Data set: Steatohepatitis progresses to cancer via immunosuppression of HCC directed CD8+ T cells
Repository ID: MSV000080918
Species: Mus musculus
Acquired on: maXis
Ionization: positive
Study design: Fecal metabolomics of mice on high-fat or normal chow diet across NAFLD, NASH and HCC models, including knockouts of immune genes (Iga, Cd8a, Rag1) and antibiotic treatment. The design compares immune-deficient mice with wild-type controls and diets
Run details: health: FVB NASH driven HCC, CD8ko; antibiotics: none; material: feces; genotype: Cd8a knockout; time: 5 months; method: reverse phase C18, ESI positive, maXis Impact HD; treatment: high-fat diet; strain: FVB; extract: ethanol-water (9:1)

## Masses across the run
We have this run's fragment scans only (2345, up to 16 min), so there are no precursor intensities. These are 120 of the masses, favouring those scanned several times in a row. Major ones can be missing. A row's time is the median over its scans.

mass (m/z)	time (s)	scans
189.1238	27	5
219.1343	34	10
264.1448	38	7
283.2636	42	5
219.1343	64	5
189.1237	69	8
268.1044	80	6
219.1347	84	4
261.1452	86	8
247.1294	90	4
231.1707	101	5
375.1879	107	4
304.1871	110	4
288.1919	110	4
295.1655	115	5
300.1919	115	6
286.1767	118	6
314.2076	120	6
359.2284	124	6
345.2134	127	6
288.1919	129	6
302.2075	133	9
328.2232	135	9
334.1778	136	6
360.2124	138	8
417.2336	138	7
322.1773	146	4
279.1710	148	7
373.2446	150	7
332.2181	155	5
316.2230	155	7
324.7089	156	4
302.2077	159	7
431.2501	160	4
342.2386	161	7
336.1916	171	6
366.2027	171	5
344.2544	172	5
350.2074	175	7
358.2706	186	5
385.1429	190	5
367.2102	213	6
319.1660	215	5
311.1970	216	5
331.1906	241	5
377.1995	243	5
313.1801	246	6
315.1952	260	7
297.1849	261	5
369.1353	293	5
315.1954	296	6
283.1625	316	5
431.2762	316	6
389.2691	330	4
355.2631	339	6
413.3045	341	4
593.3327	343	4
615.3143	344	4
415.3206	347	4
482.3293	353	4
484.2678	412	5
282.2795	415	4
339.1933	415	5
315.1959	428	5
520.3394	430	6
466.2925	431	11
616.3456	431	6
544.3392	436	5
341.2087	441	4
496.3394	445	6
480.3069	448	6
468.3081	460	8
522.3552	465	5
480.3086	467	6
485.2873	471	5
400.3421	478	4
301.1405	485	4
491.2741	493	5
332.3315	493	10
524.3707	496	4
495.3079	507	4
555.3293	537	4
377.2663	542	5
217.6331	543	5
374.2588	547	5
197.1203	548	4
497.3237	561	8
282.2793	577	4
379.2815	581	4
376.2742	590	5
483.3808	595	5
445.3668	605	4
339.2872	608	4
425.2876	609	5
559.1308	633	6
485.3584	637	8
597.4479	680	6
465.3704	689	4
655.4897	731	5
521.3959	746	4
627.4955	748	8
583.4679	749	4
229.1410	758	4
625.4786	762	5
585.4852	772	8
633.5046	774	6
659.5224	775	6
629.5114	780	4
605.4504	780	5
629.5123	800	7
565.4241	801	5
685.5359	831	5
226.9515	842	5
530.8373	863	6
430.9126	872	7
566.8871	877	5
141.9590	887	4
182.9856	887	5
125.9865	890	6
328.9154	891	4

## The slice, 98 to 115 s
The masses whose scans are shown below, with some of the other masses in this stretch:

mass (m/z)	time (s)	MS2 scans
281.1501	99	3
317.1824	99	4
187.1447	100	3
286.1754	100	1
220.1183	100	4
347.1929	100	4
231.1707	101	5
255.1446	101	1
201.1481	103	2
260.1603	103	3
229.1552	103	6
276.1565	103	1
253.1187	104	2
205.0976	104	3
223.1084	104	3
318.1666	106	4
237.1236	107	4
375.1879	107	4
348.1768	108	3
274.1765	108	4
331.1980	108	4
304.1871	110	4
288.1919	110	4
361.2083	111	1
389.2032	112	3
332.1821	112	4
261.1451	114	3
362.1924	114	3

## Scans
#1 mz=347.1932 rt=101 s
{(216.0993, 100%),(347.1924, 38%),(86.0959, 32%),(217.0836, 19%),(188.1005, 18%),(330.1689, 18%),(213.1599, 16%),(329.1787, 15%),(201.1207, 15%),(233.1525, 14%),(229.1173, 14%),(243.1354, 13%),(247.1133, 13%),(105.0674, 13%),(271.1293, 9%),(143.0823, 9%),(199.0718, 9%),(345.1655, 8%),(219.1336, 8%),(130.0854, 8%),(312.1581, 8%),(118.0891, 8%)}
Ion C14H27N4O6+, likely [M+H]+ of C14H26N4O6; structure open. (p = 0.91).
Annotated peaks:
  86.0959: C5H12N+
  143.0823: C6H11N2O2+
  199.0718: C8H11N2O4+ (C6H16N2O2 lost)
  213.1599: C11H21N2O2+ (C3H6N2O4 lost)
  216.0993: C8H14N3O4+ (C6H13NO2 lost)
  217.0836: C8H13N2O5+ (C6H14N2O lost)
  219.1336: C9H19N2O4+ (C5H8N2O2 lost)
  229.1173: C10H17N2O4+ (C4H10N2O2 lost)
  243.1354: C11H19N2O4+ (C3H8N2O2 lost)
  271.1293: C12H19N2O5+ (C2H8N2O lost)
  312.1581: C14H22N3O5+ (H2O + NH3 lost)
  330.1689: C14H24N3O6+ (NH3 lost)
  347.1924: C14H27N4O6+ (precursor)

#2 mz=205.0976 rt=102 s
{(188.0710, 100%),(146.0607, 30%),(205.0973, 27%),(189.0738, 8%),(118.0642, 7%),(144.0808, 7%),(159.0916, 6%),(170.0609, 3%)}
[M+H]+ of Tryptophan (C11H12N2O2); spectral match. NC(Cc1c[nH]c2ccccc12)C(=O)O Ambiguous: O=C(O)CNCc1c[nH]c2ccccc12 fits too. Class: Organoheterocyclic compounds / Indoles and derivatives.
Annotated peaks:
  118.0642: C8H8N+ (C3H5NO2 lost)
  144.0808: C10H10N+ (CH3NO2 lost)
  146.0607: C9H8NO+ (C2H5NO lost)
  159.0916: C10H11N2+ (CH2O2 lost)
  170.0609: C11H8NO+ (H2O + NH3 lost)
  188.0710: C11H10NO2+ (NH3 lost)
  205.0973: C11H13N2O2+ (precursor)

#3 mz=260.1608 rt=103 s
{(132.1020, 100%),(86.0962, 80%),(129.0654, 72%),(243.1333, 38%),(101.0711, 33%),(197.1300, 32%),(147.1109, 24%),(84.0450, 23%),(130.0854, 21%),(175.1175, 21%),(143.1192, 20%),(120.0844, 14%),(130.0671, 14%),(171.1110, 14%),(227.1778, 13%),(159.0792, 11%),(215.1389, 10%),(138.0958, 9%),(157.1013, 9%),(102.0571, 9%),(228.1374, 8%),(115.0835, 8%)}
Ion C11H22N3O4+, likely [M+H]+ of C11H21N3O4; structure open. (p = 0.88).
Annotated peaks:
  84.0450: C4H6NO+ (C7H16N2O3 lost)
  86.0962: C5H12N+ (C6H10N2O4 lost)
  101.0711: C4H9N2O+ (C7H13NO3 lost)
  129.0654: C5H9N2O2+ (C6H13NO2 lost)
  130.0854: C6H12NO2+ (C5H10N2O2 lost)
  132.1020: C6H14NO2+ (C5H8N2O2 lost)
  143.1192: C7H15N2O+ (C4H7NO3 lost)
  197.1300: C10H17N2O2+ (CH5NO2 lost)
  215.1389: C10H19N2O3+ (CH3NO lost)
  243.1333: C11H19N2O4+ (NH3 lost)

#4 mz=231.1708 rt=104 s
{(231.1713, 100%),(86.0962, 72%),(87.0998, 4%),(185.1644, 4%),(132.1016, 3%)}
[M+H]+ of C11H22N2O3; a weak lead is H-Ile-Val-OH, CCC(C)C(N)C(=O)NC(C(=O)O)C(C)C or something close to it. (p = 0.50). Likely class: Carboxylic acids and derivatives.
Annotated peaks:
  86.0962: C5H12N+ (C6H11NO3 lost)
  132.1016: C6H14NO2+ (C5H9NO lost)
  185.1644: C10H21N2O+ (CH2O2 lost)
  231.1713: C11H23N2O3+ (precursor)

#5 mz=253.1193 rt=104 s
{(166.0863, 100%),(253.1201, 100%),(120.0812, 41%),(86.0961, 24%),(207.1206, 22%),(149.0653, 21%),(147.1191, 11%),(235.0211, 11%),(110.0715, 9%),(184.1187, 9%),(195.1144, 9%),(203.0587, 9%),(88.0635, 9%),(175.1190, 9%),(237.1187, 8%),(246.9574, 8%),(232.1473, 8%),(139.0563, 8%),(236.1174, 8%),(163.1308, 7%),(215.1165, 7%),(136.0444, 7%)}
Ion C12H17N2O4+, likely [M+H]+ of C12H16N2O4; structure open. (p = 0.79).
Annotated peaks:
  86.0961: C5H12N+ (C7H5NO4 lost)
  120.0812: C8H10N+ (C4H7NO4 lost)
  166.0863: C9H12NO2+ (C3H5NO2 lost)
  195.1144: C10H15N2O2+ (C2H2O2 lost)
  253.1201: C12H17N2O4+ (precursor)
Structure candidates for C12H16N2O4 [M+H]+, most likely first:
  Ser-phe, NC(CO)C(=O)NC(Cc1ccccc1)C(=O)O 0.14
  none of these 0.86

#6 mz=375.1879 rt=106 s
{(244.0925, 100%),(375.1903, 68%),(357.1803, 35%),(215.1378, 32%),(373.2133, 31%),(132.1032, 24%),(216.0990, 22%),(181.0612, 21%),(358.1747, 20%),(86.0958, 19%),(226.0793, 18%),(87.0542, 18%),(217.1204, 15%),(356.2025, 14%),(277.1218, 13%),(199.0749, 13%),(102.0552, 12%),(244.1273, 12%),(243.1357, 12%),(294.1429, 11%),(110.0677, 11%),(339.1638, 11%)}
Tentative composition C15H27N4O7+. (p = 0.58).
Annotated peaks:
  86.0958: C5H12N+
  87.0542: C3H7N2O+
  102.0552: C4H8NO2+
  132.1032: C6H14NO2+
  181.0612: C8H9N2O3+ (C7H18N2O4 lost)
  199.0749: C13H11O2+
  215.1378: C10H19N2O3+ (C5H8N2O4 lost)
  216.0990: C8H14N3O4+ (C7H13NO3 lost)
  217.1204: C9H17N2O4+ (C6H10N2O3 lost)
  243.1357: C11H19N2O4+ (C4H8N2O3 lost)
  244.0925: C9H14N3O5+ (C6H13NO2 lost)
  357.1803: C15H25N4O6+ (H2O lost)
  375.1903: C15H27N4O7+ (precursor)

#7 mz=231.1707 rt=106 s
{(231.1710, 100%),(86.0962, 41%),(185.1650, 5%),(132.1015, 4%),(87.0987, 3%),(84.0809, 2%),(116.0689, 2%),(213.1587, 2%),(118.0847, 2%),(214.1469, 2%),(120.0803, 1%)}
Ion C11H23N2O3+, likely [M+H]+ of C11H22N2O3; structure open. (p = 0.98).
Annotated peaks:
  84.0809: C5H10N+ (C6H13NO3 lost)
  86.0962: C5H12N+ (C6H11NO3 lost)
  132.1015: C6H14NO2+ (C5H9NO lost)
  185.1650: C10H21N2O+ (CH2O2 lost)
  213.1587: C11H21N2O2+ (H2O lost)
  231.1710: C11H23N2O3+ (precursor)

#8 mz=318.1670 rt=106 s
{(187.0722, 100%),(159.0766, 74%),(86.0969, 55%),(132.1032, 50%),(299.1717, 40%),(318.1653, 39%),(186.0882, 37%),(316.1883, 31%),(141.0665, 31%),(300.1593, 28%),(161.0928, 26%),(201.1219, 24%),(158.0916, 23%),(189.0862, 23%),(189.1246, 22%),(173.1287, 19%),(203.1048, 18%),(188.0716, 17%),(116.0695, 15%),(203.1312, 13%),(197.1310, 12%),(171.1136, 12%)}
Ion C13H24N3O6+, likely [M+H]+ of C13H23N3O6; structure open. (p = 0.81).
Annotated peaks:
  86.0969: C5H12N+
  116.0695: C5H10NO2+
  132.1032: C6H14NO2+ (C7H10N2O4 lost)
  141.0665: C6H9N2O2+ (C7H15NO4 lost)
  158.0916: C6H12N3O2+ (C7H12O4 lost)
  159.0766: C6H11N2O3+ (C7H13NO3 lost)
  161.0928: C6H13N2O3+ (C7H11NO3 lost)
  171.1136: C8H15N2O2+ (C5H9NO4 lost)
  173.1287: C8H17N2O2+ (C5H7NO4 lost)
  186.0882: C7H12N3O3+ (C6H12O3 lost)
  187.0722: C7H11N2O4+ (C6H13NO2 lost)
  188.0716: C11H10NO2+
  189.0862: C7H13N2O4+ (C6H11NO2 lost)
  189.1246: C8H17N2O3+ (C5H7NO3 lost)
  203.1048: C8H15N2O4+ (C5H9NO2 lost)
  318.1653: C13H24N3O6+ (precursor)
Structure candidates for C13H23N3O6 [M+H]+, most likely first:
  Asp-Ala-Ile, CCC(C)C(NC(=O)C(C)NC(=O)C(N)CC(=O)O)C(=O)O 0.15
  Ala-Asp-Ile, CCC(C)C(NC(=O)C(CC(=O)O)NC(=O)C(C)N)C(=O)O 0.07
  Gly-Glu-Leu, CC(C)CC(NC(=O)C(CCC(=O)O)NC(=O)CN)C(=O)O 0.05
  Gly-Glu-Ile, CCC(C)C(NC(=O)C(CCC(=O)O)NC(=O)CN)C(=O)O 0.04
  Ala-Asp-Leu, CC(C)CC(NC(=O)C(CC(=O)O)NC(=O)C(C)N)C(=O)O 0.03
  none of these 0.66

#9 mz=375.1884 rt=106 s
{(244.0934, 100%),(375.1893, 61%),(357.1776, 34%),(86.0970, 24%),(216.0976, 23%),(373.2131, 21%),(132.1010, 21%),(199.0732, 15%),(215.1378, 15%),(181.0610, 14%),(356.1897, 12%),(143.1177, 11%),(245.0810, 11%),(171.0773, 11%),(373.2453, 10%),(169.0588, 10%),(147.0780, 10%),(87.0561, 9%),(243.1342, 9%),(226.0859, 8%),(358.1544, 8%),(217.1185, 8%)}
Ion C15H27N4O7+, likely [M+H]+ of C15H26N4O7; structure open. A better scan would help confirm this. (p = 0.89).
Annotated peaks:
  86.0970: C5H12N+
  87.0561: C3H7N2O+
  143.1177: C7H15N2O+
  147.0780: C5H11N2O3+
  171.0773: C7H11N2O3+
  181.0610: C8H9N2O3+ (C7H18N2O4 lost)
  199.0732: C8H11N2O4+ (C7H16N2O3 lost)
  215.1378: C10H19N2O3+ (C5H8N2O4 lost)
  216.0976: C8H14N3O4+ (C7H13NO3 lost)
  217.1185: C9H17N2O4+ (C6H10N2O3 lost)
  226.0859: C14H12NO2+
  243.1342: C11H19N2O4+ (C4H8N2O3 lost)
  244.0934: C9H14N3O5+ (C6H13NO2 lost)
  357.1776: C15H25N4O6+ (H2O lost)
  375.1893: C15H27N4O7+ (precursor)

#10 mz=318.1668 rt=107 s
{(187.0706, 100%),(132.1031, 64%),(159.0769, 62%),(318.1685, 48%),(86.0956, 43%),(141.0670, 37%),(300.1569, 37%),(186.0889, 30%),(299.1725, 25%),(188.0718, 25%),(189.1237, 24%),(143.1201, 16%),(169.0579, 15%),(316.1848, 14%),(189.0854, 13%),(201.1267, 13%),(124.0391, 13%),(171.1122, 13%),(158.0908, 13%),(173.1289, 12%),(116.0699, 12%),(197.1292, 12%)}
Tentative composition C13H24N3O6+. (p = 0.59).
Annotated peaks:
  86.0956: C5H12N+
  116.0699: C5H10NO2+
  124.0391: C6H6NO2+ (C7H18N2O4 lost)
  132.1031: C6H14NO2+ (C7H10N2O4 lost)
  141.0670: C6H9N2O2+ (C7H15NO4 lost)
  159.0769: C6H11N2O3+ (C7H13NO3 lost)
  171.1122: C8H15N2O2+ (C5H9NO4 lost)
  173.1289: C8H17N2O2+ (C5H7NO4 lost)
  187.0706: C7H11N2O4+ (C6H13NO2 lost)
  189.1237: C8H17N2O3+ (C5H7NO3 lost)
  197.1292: C10H17N2O2+ (C3H7NO4 lost)
  300.1569: C13H22N3O5+ (H2O lost)
  318.1685: C13H24N3O6+ (precursor)
Structure candidates for C13H23N3O6 [M+H]+, most likely first:
  Glu-Gly-Ile, CCC(C)C(NC(=O)CNC(=O)C(N)CCC(=O)O)C(=O)O 0.15
  Gly-Glu-Ile, CCC(C)C(NC(=O)C(CCC(=O)O)NC(=O)CN)C(=O)O 0.09
  Gly-Glu-Leu, CC(C)CC(NC(=O)C(CCC(=O)O)NC(=O)CN)C(=O)O 0.08
  none of these 0.68

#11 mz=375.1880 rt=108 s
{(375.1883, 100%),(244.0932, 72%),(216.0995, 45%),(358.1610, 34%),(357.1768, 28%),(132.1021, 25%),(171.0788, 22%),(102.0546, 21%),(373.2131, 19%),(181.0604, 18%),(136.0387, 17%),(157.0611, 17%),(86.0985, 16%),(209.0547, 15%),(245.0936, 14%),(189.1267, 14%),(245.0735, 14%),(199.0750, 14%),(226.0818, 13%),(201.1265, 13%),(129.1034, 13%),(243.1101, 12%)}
Tentative composition C15H27N4O7+. (p = 0.59).
Annotated peaks:
  102.0546: C4H8NO2+
  129.1034: C6H13N2O+
  132.1021: C6H14NO2+
  136.0387: C7H6NO2+
  157.0611: C6H9N2O3+
  181.0604: C8H9N2O3+ (C7H18N2O4 lost)
  189.1267: C13H17O+ (C2H10N4O6 lost)
  199.0750: C13H11O2+
  226.0818: C9H12N3O4+ (C6H15NO3 lost)
  243.1101: C9H15N4O4+ (C6H12O3 lost)
  244.0932: C9H14N3O5+ (C6H13NO2 lost)
  357.1768: C15H25N4O6+ (H2O lost)
  358.1610: C15H24N3O7+ (NH3 lost)
  375.1883: C15H27N4O7+ (precursor)
Structure candidates for C15H26N4O7 [M+H]+, most likely first:
  Asn-Glu-Ile, CCC(C)C(NC(=O)C(CCC(=O)O)NC(=O)C(N)CC(N)=O)C(=O)O 0.14
  Glu-Asn-Leu, CC(C)CC(NC(=O)C(CC(N)=O)NC(=O)C(N)CCC(=O)O)C(=O)O 0.07
  Glu-Asn-Ile, CCC(C)C(NC(=O)C(CC(N)=O)NC(=O)C(N)CCC(=O)O)C(=O)O 0.03
  none of these 0.76

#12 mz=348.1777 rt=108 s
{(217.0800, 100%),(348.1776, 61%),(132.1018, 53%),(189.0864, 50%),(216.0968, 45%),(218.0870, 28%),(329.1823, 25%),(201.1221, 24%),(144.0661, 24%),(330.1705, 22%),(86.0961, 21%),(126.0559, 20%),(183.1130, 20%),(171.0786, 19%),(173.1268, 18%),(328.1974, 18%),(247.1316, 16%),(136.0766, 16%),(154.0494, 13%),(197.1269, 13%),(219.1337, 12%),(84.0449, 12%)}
Ion C14H26N3O7+, likely [M+H]+ of C14H25N3O7; structure open. (p = 0.95).
Annotated peaks:
  84.0449: C4H6NO+
  86.0961: C5H12N+
  126.0559: C6H8NO2+
  132.1018: C6H14NO2+
  136.0766: C8H10NO+
  144.0661: C6H10NO3+
  154.0494: C7H8NO3+ (C7H18N2O4 lost)
  183.1130: C9H15N2O2+ (C5H11NO5 lost)
  189.0864: C7H13N2O4+ (C7H13NO3 lost)
  201.1221: C9H17N2O3+ (C5H9NO4 lost)
  216.0968: C8H14N3O4+ (C6H12O3 lost)
  219.1337: C9H19N2O4+ (C5H7NO3 lost)
  348.1776: C14H26N3O7+ (precursor)

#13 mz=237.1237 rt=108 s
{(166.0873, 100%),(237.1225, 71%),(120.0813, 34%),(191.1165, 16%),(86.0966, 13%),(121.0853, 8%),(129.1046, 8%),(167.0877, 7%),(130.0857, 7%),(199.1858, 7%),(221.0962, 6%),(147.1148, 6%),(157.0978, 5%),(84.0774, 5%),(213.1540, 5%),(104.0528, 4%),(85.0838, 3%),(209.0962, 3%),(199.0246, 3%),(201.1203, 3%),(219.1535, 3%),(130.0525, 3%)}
[M+H]+ of C12H16N2O3; a weak lead is Ala-phe, CC(N)C(=O)NC(Cc1ccccc1)C(=O)O or something close to it. A better scan would help confirm this. (p = 0.53).
Annotated peaks:
  86.0966: C5H12N+ (C7H5NO3 lost)
  120.0813: C8H10N+ (C4H7NO3 lost)
  130.0857: C6H12NO2+ (C6H5NO lost)
  157.0978: C7H13N2O2+ (C5H4O lost)
  166.0873: C9H12NO2+ (C3H5NO lost)
  237.1225: C12H17N2O3+ (precursor)
Structure candidates for C12H16N2O3 [M+H]+, most likely first:
  Ala-phe, CC(N)C(=O)NC(Cc1ccccc1)C(=O)O 0.30
  beta-Ala-Phe, NCCC(=O)NC(Cc1ccccc1)C(=O)O 0.16
  none of these 0.54

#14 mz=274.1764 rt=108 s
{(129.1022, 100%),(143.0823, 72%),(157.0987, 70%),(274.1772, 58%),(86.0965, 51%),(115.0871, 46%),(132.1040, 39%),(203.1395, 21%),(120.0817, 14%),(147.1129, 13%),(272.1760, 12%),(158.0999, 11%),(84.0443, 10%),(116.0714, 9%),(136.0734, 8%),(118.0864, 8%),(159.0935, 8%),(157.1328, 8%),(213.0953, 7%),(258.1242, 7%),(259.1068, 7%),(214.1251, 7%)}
Ion C12H24N3O4+, likely [M+H]+ of C12H23N3O4; structure open. (p = 0.96).
Annotated peaks:
  84.0443: C4H6NO+ (C8H18N2O3 lost)
  86.0965: C5H12N+ (C7H12N2O4 lost)
  115.0871: C5H11N2O+ (C7H13NO3 lost)
  116.0714: C5H10NO2+ (C7H14N2O2 lost)
  118.0864: C5H12NO2+ (C7H12N2O2 lost)
  120.0817: C8H10N+
  129.1022: C6H13N2O+ (C6H11NO3 lost)
  143.0823: C6H11N2O2+ (C6H13NO2 lost)
  147.1129: C6H15N2O2+ (C6H9NO2 lost)
  157.0987: C7H13N2O2+ (C5H11NO2 lost)
  157.1328: C8H17N2O+ (C4H7NO3 lost)
  203.1395: C9H19N2O3+ (C3H5NO lost)
  274.1772: C12H24N3O4+ (precursor)

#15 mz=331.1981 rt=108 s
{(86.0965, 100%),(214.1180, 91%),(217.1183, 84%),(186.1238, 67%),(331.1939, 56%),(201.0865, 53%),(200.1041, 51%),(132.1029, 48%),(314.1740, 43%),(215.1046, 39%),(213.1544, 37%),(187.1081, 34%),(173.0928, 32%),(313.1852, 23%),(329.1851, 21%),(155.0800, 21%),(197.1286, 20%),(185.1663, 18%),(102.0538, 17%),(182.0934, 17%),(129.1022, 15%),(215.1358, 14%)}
Ion C14H27N4O5+, likely [M+H]+ of C14H26N4O5; structure open. (p = 0.91).
Annotated peaks:
  86.0965: C5H12N+
  129.1022: C6H13N2O+
  132.1029: C6H14NO2+ (C8H13N3O3 lost)
  173.0928: C7H13N2O3+ (C7H14N2O2 lost)
  182.0934: C8H12N3O2+ (C6H15NO3 lost)
  185.1663: C10H21N2O+ (C4H6N2O4 lost)
  186.1238: C8H16N3O2+ (C6H11NO3 lost)
  187.1081: C8H15N2O3+ (C6H12N2O2 lost)
  197.1286: C10H17N2O2+ (C4H10N2O3 lost)
  200.1041: C8H14N3O3+ (C6H13NO2 lost)
  201.0865: C8H13N2O4+ (C6H14N2O lost)
  214.1180: C9H16N3O3+ (C5H11NO2 lost)
  215.1046: C9H15N2O4+ (C5H12N2O lost)
  217.1183: C9H17N2O4+ (C5H10N2O lost)
  313.1852: C14H25N4O4+ (H2O lost)
  314.1740: C14H24N3O5+ (NH3 lost)

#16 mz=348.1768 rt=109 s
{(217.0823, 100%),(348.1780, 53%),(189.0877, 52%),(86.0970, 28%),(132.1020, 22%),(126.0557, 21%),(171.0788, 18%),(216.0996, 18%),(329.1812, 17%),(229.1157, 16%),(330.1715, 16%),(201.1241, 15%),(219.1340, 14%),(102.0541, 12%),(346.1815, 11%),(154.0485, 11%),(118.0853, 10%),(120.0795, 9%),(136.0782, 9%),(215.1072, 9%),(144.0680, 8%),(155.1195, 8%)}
Ion C14H26N3O7+, likely [M+H]+ of C14H25N3O7; structure open. (p = 0.94).
Annotated peaks:
  86.0970: C5H12N+
  102.0541: C4H8NO2+
  118.0853: C5H12NO2+
  126.0557: C6H8NO2+
  132.1020: C6H14NO2+
  155.1195: C8H15N2O+ (C6H11NO6 lost)
  189.0877: C7H13N2O4+ (C7H13NO3 lost)
  201.1241: C9H17N2O3+ (C5H9NO4 lost)
  217.0823: C8H13N2O5+ (C6H13NO2 lost)
  219.1340: C9H19N2O4+ (C5H7NO3 lost)
  348.1780: C14H26N3O7+ (precursor)

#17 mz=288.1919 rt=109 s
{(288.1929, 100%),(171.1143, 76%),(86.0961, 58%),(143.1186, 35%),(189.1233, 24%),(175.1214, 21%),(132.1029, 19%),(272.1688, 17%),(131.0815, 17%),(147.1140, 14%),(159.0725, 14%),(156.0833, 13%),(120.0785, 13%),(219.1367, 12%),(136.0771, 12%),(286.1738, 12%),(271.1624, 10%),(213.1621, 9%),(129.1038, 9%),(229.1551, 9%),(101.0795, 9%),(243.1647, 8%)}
Tentative composition C13H26N3O4+. (p = 0.57).
Annotated peaks:
  86.0961: C5H12N+
  129.1038: C6H13N2O+ (C7H13NO3 lost)
  131.0815: C5H11N2O2+ (C8H15NO2 lost)
  132.1029: C6H14NO2+ (C7H12N2O2 lost)
  136.0771: C8H10NO+
  143.1186: C7H15N2O+ (C6H11NO3 lost)
  147.1140: C6H15N2O2+ (C7H11NO2 lost)
  171.1143: C8H15N2O2+ (C5H11NO2 lost)
  189.1233: C8H17N2O3+ (C5H9NO lost)
  229.1551: C11H21N2O3+ (C2H5NO lost)
  288.1929: C13H26N3O4+ (precursor)
Structure candidates for C13H25N3O4 [M+H]+, most likely first:
  Gly-Ile-Val, CCC(C)C(NC(=O)CN)C(=O)NC(C(=O)O)C(C)C 0.14
  Gly-Leu-Val, CC(C)CC(NC(=O)CN)C(=O)NC(C(=O)O)C(C)C 0.07
  Val-Gly-Ile, CCC(C)C(NC(=O)CNC(=O)C(N)C(C)C)C(=O)O 0.04
  Ile-Gly-Val, CCC(C)C(N)C(=O)NCC(=O)NC(C(=O)O)C(C)C 0.04
  Leu-Gly-Val, CC(C)CC(N)C(=O)NCC(=O)NC(C(=O)O)C(C)C 0.04
  none of these 0.67

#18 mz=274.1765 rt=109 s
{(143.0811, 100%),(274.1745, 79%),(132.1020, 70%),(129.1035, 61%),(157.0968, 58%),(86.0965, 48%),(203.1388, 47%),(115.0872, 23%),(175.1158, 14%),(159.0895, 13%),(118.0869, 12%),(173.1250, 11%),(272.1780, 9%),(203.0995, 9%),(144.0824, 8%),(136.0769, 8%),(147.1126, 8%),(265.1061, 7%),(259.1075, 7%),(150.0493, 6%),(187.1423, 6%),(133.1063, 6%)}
Ion C12H24N3O4+, likely [M+H]+ of C12H23N3O4; structure open. (p = 0.96).
Annotated peaks:
  86.0965: C5H12N+ (C7H12N2O4 lost)
  115.0872: C5H11N2O+ (C7H13NO3 lost)
  118.0869: C5H12NO2+ (C7H12N2O2 lost)
  129.1035: C6H13N2O+ (C6H11NO3 lost)
  132.1020: C6H14NO2+ (C6H10N2O2 lost)
  136.0769: C8H10NO+
  143.0811: C6H11N2O2+ (C6H13NO2 lost)
  147.1126: C6H15N2O2+ (C6H9NO2 lost)
  157.0968: C7H13N2O2+ (C5H11NO2 lost)
  203.1388: C9H19N2O3+ (C3H5NO lost)
  274.1745: C12H24N3O4+ (precursor)

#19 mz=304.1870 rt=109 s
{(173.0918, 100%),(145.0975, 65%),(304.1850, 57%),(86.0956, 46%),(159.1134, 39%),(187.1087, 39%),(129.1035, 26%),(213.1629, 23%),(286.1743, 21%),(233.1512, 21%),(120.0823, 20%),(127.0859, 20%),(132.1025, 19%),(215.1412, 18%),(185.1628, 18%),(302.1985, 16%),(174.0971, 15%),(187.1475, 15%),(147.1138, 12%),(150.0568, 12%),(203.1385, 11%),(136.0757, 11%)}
Ion C13H26N3O5+, likely [M+H]+ of C13H25N3O5; structure open. (p = 0.90).
Annotated peaks:
  86.0956: C5H12N+
  120.0823: C8H10N+
  127.0859: C6H11N2O+ (C7H15NO4 lost)
  129.1035: C6H13N2O+ (C7H13NO4 lost)
  132.1025: C6H14NO2+ (C7H12N2O3 lost)
  136.0757: C8H10NO+
  145.0975: C6H13N2O2+ (C7H13NO3 lost)
  147.1138: C6H15N2O2+ (C7H11NO3 lost)
  159.1134: C7H15N2O2+ (C6H11NO3 lost)
  173.0918: C7H13N2O3+ (C6H13NO2 lost)
  187.1087: C8H15N2O3+ (C5H11NO2 lost)
  203.1385: C9H19N2O3+ (C4H7NO2 lost)
  215.1412: C10H19N2O3+ (C3H7NO2 lost)
  233.1512: C10H21N2O4+ (C3H5NO lost)
  286.1743: C13H24N3O4+ (H2O lost)
  304.1850: C13H26N3O5+ (precursor)

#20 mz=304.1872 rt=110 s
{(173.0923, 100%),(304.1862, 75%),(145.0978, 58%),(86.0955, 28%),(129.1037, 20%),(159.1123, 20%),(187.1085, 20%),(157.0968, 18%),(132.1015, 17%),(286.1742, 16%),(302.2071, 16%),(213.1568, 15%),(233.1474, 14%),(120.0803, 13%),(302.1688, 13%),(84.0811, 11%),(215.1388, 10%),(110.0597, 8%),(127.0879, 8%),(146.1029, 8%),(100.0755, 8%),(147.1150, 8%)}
Ion C13H26N3O5+, likely [M+H]+ of C13H25N3O5; structure open. (p = 0.95).
Annotated peaks:
  84.0811: C5H10N+
  86.0955: C5H12N+
  100.0755: C5H10NO+
  110.0597: C6H8NO+ (C7H18N2O4 lost)
  120.0803: C8H10N+
  127.0879: C6H11N2O+ (C7H15NO4 lost)
  129.1037: C6H13N2O+ (C7H13NO4 lost)
  132.1015: C6H14NO2+ (C7H12N2O3 lost)
  145.0978: C6H13N2O2+ (C7H13NO3 lost)
  157.0968: C7H13N2O2+ (C6H13NO3 lost)
  159.1123: C7H15N2O2+ (C6H11NO3 lost)
  173.0923: C7H13N2O3+ (C6H13NO2 lost)
  187.1085: C8H15N2O3+ (C5H11NO2 lost)
  215.1388: C10H19N2O3+ (C3H7NO2 lost)
  304.1862: C13H26N3O5+ (precursor)

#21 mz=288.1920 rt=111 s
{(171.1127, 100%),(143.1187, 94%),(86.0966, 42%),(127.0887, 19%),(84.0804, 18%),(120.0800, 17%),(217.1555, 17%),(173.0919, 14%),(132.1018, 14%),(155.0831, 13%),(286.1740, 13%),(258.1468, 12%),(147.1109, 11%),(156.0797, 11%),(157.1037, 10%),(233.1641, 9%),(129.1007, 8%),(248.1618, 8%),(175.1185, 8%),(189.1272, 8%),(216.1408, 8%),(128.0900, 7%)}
Ion C13H26N3O4+, likely [M+H]+ of C13H25N3O4; structure open. (p = 0.94).
Annotated peaks:
  84.0804: C5H10N+
  86.0966: C5H12N+
  120.0800: C8H10N+
  132.1018: C6H14NO2+ (C7H12N2O2 lost)
  143.1187: C7H15N2O+ (C6H11NO3 lost)
  155.0831: C7H11N2O2+ (C6H15NO2 lost)
  156.0797: C11H10N+
  171.1127: C8H15N2O2+ (C5H11NO2 lost)
  173.0919: C7H13N2O3+ (C6H13NO lost)
  217.1555: C10H21N2O3+ (C3H5NO lost)
  248.1618: C10H22N3O4+ (C3H4 lost)
  258.1468: C11H20N3O4+ (C2H6 lost)
Structure candidates for C13H25N3O4 [M+H]+, most likely first:
  Gly-Leu-Val, CC(C)CC(NC(=O)CN)C(=O)NC(C(=O)O)C(C)C 0.06
  Gly-Ile-Val, CCC(C)C(NC(=O)CN)C(=O)NC(C(=O)O)C(C)C 0.04
  none of these 0.90

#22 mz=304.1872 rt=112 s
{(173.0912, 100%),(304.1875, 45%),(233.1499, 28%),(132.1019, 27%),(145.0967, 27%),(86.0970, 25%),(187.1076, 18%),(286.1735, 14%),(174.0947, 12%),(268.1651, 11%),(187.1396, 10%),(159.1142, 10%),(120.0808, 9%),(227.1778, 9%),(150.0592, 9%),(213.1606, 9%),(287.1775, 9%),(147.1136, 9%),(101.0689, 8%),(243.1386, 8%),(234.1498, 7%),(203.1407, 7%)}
Ion C13H26N3O5+, likely [M+H]+ of C13H25N3O5; structure open. (p = 0.94).
Annotated peaks:
  86.0970: C5H12N+
  120.0808: C8H10N+
  132.1019: C6H14NO2+ (C7H12N2O3 lost)
  145.0967: C6H13N2O2+ (C7H13NO3 lost)
  147.1136: C6H15N2O2+ (C7H11NO3 lost)
  159.1142: C7H15N2O2+ (C6H11NO3 lost)
  173.0912: C7H13N2O3+ (C6H13NO2 lost)
  187.1076: C8H15N2O3+ (C5H11NO2 lost)
  203.1407: C9H19N2O3+ (C4H7NO2 lost)
  213.1606: C11H21N2O2+ (C2H5NO3 lost)
  227.1778: C12H23N2O2+ (CH3NO3 lost)
  233.1499: C10H21N2O4+ (C3H5NO lost)
  268.1651: C13H22N3O3+ (2 H2O lost)
  304.1875: C13H26N3O5+ (precursor)

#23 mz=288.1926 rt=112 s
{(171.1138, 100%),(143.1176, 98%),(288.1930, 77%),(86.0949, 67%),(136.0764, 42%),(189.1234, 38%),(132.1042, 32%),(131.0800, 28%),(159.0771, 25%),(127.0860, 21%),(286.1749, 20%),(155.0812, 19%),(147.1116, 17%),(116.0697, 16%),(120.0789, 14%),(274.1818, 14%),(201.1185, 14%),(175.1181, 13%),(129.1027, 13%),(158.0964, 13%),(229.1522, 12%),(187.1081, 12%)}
Ion C13H26N3O4+, likely [M+H]+ of C13H25N3O4; structure open. (p = 0.94).
Annotated peaks:
  116.0697: C5H10NO2+ (C8H16N2O2 lost)
  127.0860: C6H11N2O+ (C7H15NO3 lost)
  129.1027: C6H13N2O+ (C7H13NO3 lost)
  136.0764: C8H10NO+
  143.1176: C7H15N2O+ (C6H11NO3 lost)
  155.0812: C7H11N2O2+ (C6H15NO2 lost)
  158.0964: C11H12N+
  159.0771: C6H11N2O3+ (C7H15NO lost)
  171.1138: C8H15N2O2+ (C5H11NO2 lost)
  187.1081: C8H15N2O3+ (C5H11NO lost)
  189.1234: C8H17N2O3+ (C5H9NO lost)
  288.1930: C13H26N3O4+ (precursor)
Structure candidates for C13H25N3O4 [M+H]+, most likely first:
  Gly-Leu-Val, CC(C)CC(NC(=O)CN)C(=O)NC(C(=O)O)C(C)C 0.06
  Gly-Ile-Val, CCC(C)C(NC(=O)CN)C(=O)NC(C(=O)O)C(C)C 0.04
  none of these 0.90

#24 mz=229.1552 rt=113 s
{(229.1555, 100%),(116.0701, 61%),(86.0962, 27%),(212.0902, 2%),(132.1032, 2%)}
[M+H]+ of C11H20N2O3; a weak lead is H-Ile-Pro-OH, CCC(C)C(N)C(=O)N1CCCC1C(=O)O or something close to it. (p = 0.51).
Annotated peaks:
  86.0962: C5H12N+ (C6H9NO3 lost)
  116.0701: C5H10NO2+ (C6H11NO lost)
  229.1555: C11H21N2O3+ (precursor)
Structure candidates for C11H20N2O3 [M+H]+, most likely first:
  H-Ile-Pro-OH, CCC(C)C(N)C(=O)N1CCCC1C(=O)O 0.09
  Leucylproline, CC(C)CC(N)C(=O)N1CCCC1C(=O)O 0.09
  none of these 0.82

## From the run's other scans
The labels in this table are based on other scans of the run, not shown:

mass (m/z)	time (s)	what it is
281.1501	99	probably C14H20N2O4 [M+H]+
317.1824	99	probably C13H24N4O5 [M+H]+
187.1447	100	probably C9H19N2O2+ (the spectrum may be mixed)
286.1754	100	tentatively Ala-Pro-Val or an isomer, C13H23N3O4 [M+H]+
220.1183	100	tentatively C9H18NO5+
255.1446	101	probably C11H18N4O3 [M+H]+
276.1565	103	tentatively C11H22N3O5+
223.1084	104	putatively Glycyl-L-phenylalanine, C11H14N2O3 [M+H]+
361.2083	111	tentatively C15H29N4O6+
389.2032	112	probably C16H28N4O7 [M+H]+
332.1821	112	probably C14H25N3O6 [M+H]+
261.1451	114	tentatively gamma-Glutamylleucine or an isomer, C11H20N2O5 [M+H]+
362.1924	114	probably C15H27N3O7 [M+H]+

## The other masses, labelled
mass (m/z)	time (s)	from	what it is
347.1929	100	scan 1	probably C14H26N4O6 [M+H]+
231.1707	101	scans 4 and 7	tentatively H-Ile-Val-OH or an isomer, C11H22N2O3 [M+H]+
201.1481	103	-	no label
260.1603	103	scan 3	probably C11H21N3O4 [M+H]+
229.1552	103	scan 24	tentatively H-Ile-Pro-OH or an isomer, C11H20N2O3 [M+H]+
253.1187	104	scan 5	probably C12H16N2O4 [M+H]+
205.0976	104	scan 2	putatively Tryptophan or an isomer, C11H12N2O2 [M+H]+
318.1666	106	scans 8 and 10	probably C13H23N3O6 [M+H]+
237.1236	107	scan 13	tentatively Ala-phe or an isomer, C12H16N2O3 [M+H]+
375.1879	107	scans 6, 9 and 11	probably C15H26N4O7 [M+H]+
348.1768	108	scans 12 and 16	probably C14H25N3O7 [M+H]+
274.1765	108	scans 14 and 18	probably C12H23N3O4 [M+H]+
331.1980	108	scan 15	probably C14H26N4O5 [M+H]+
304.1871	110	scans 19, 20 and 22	probably C13H25N3O5 [M+H]+
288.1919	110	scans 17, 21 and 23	probably C13H25N3O4 [M+H]+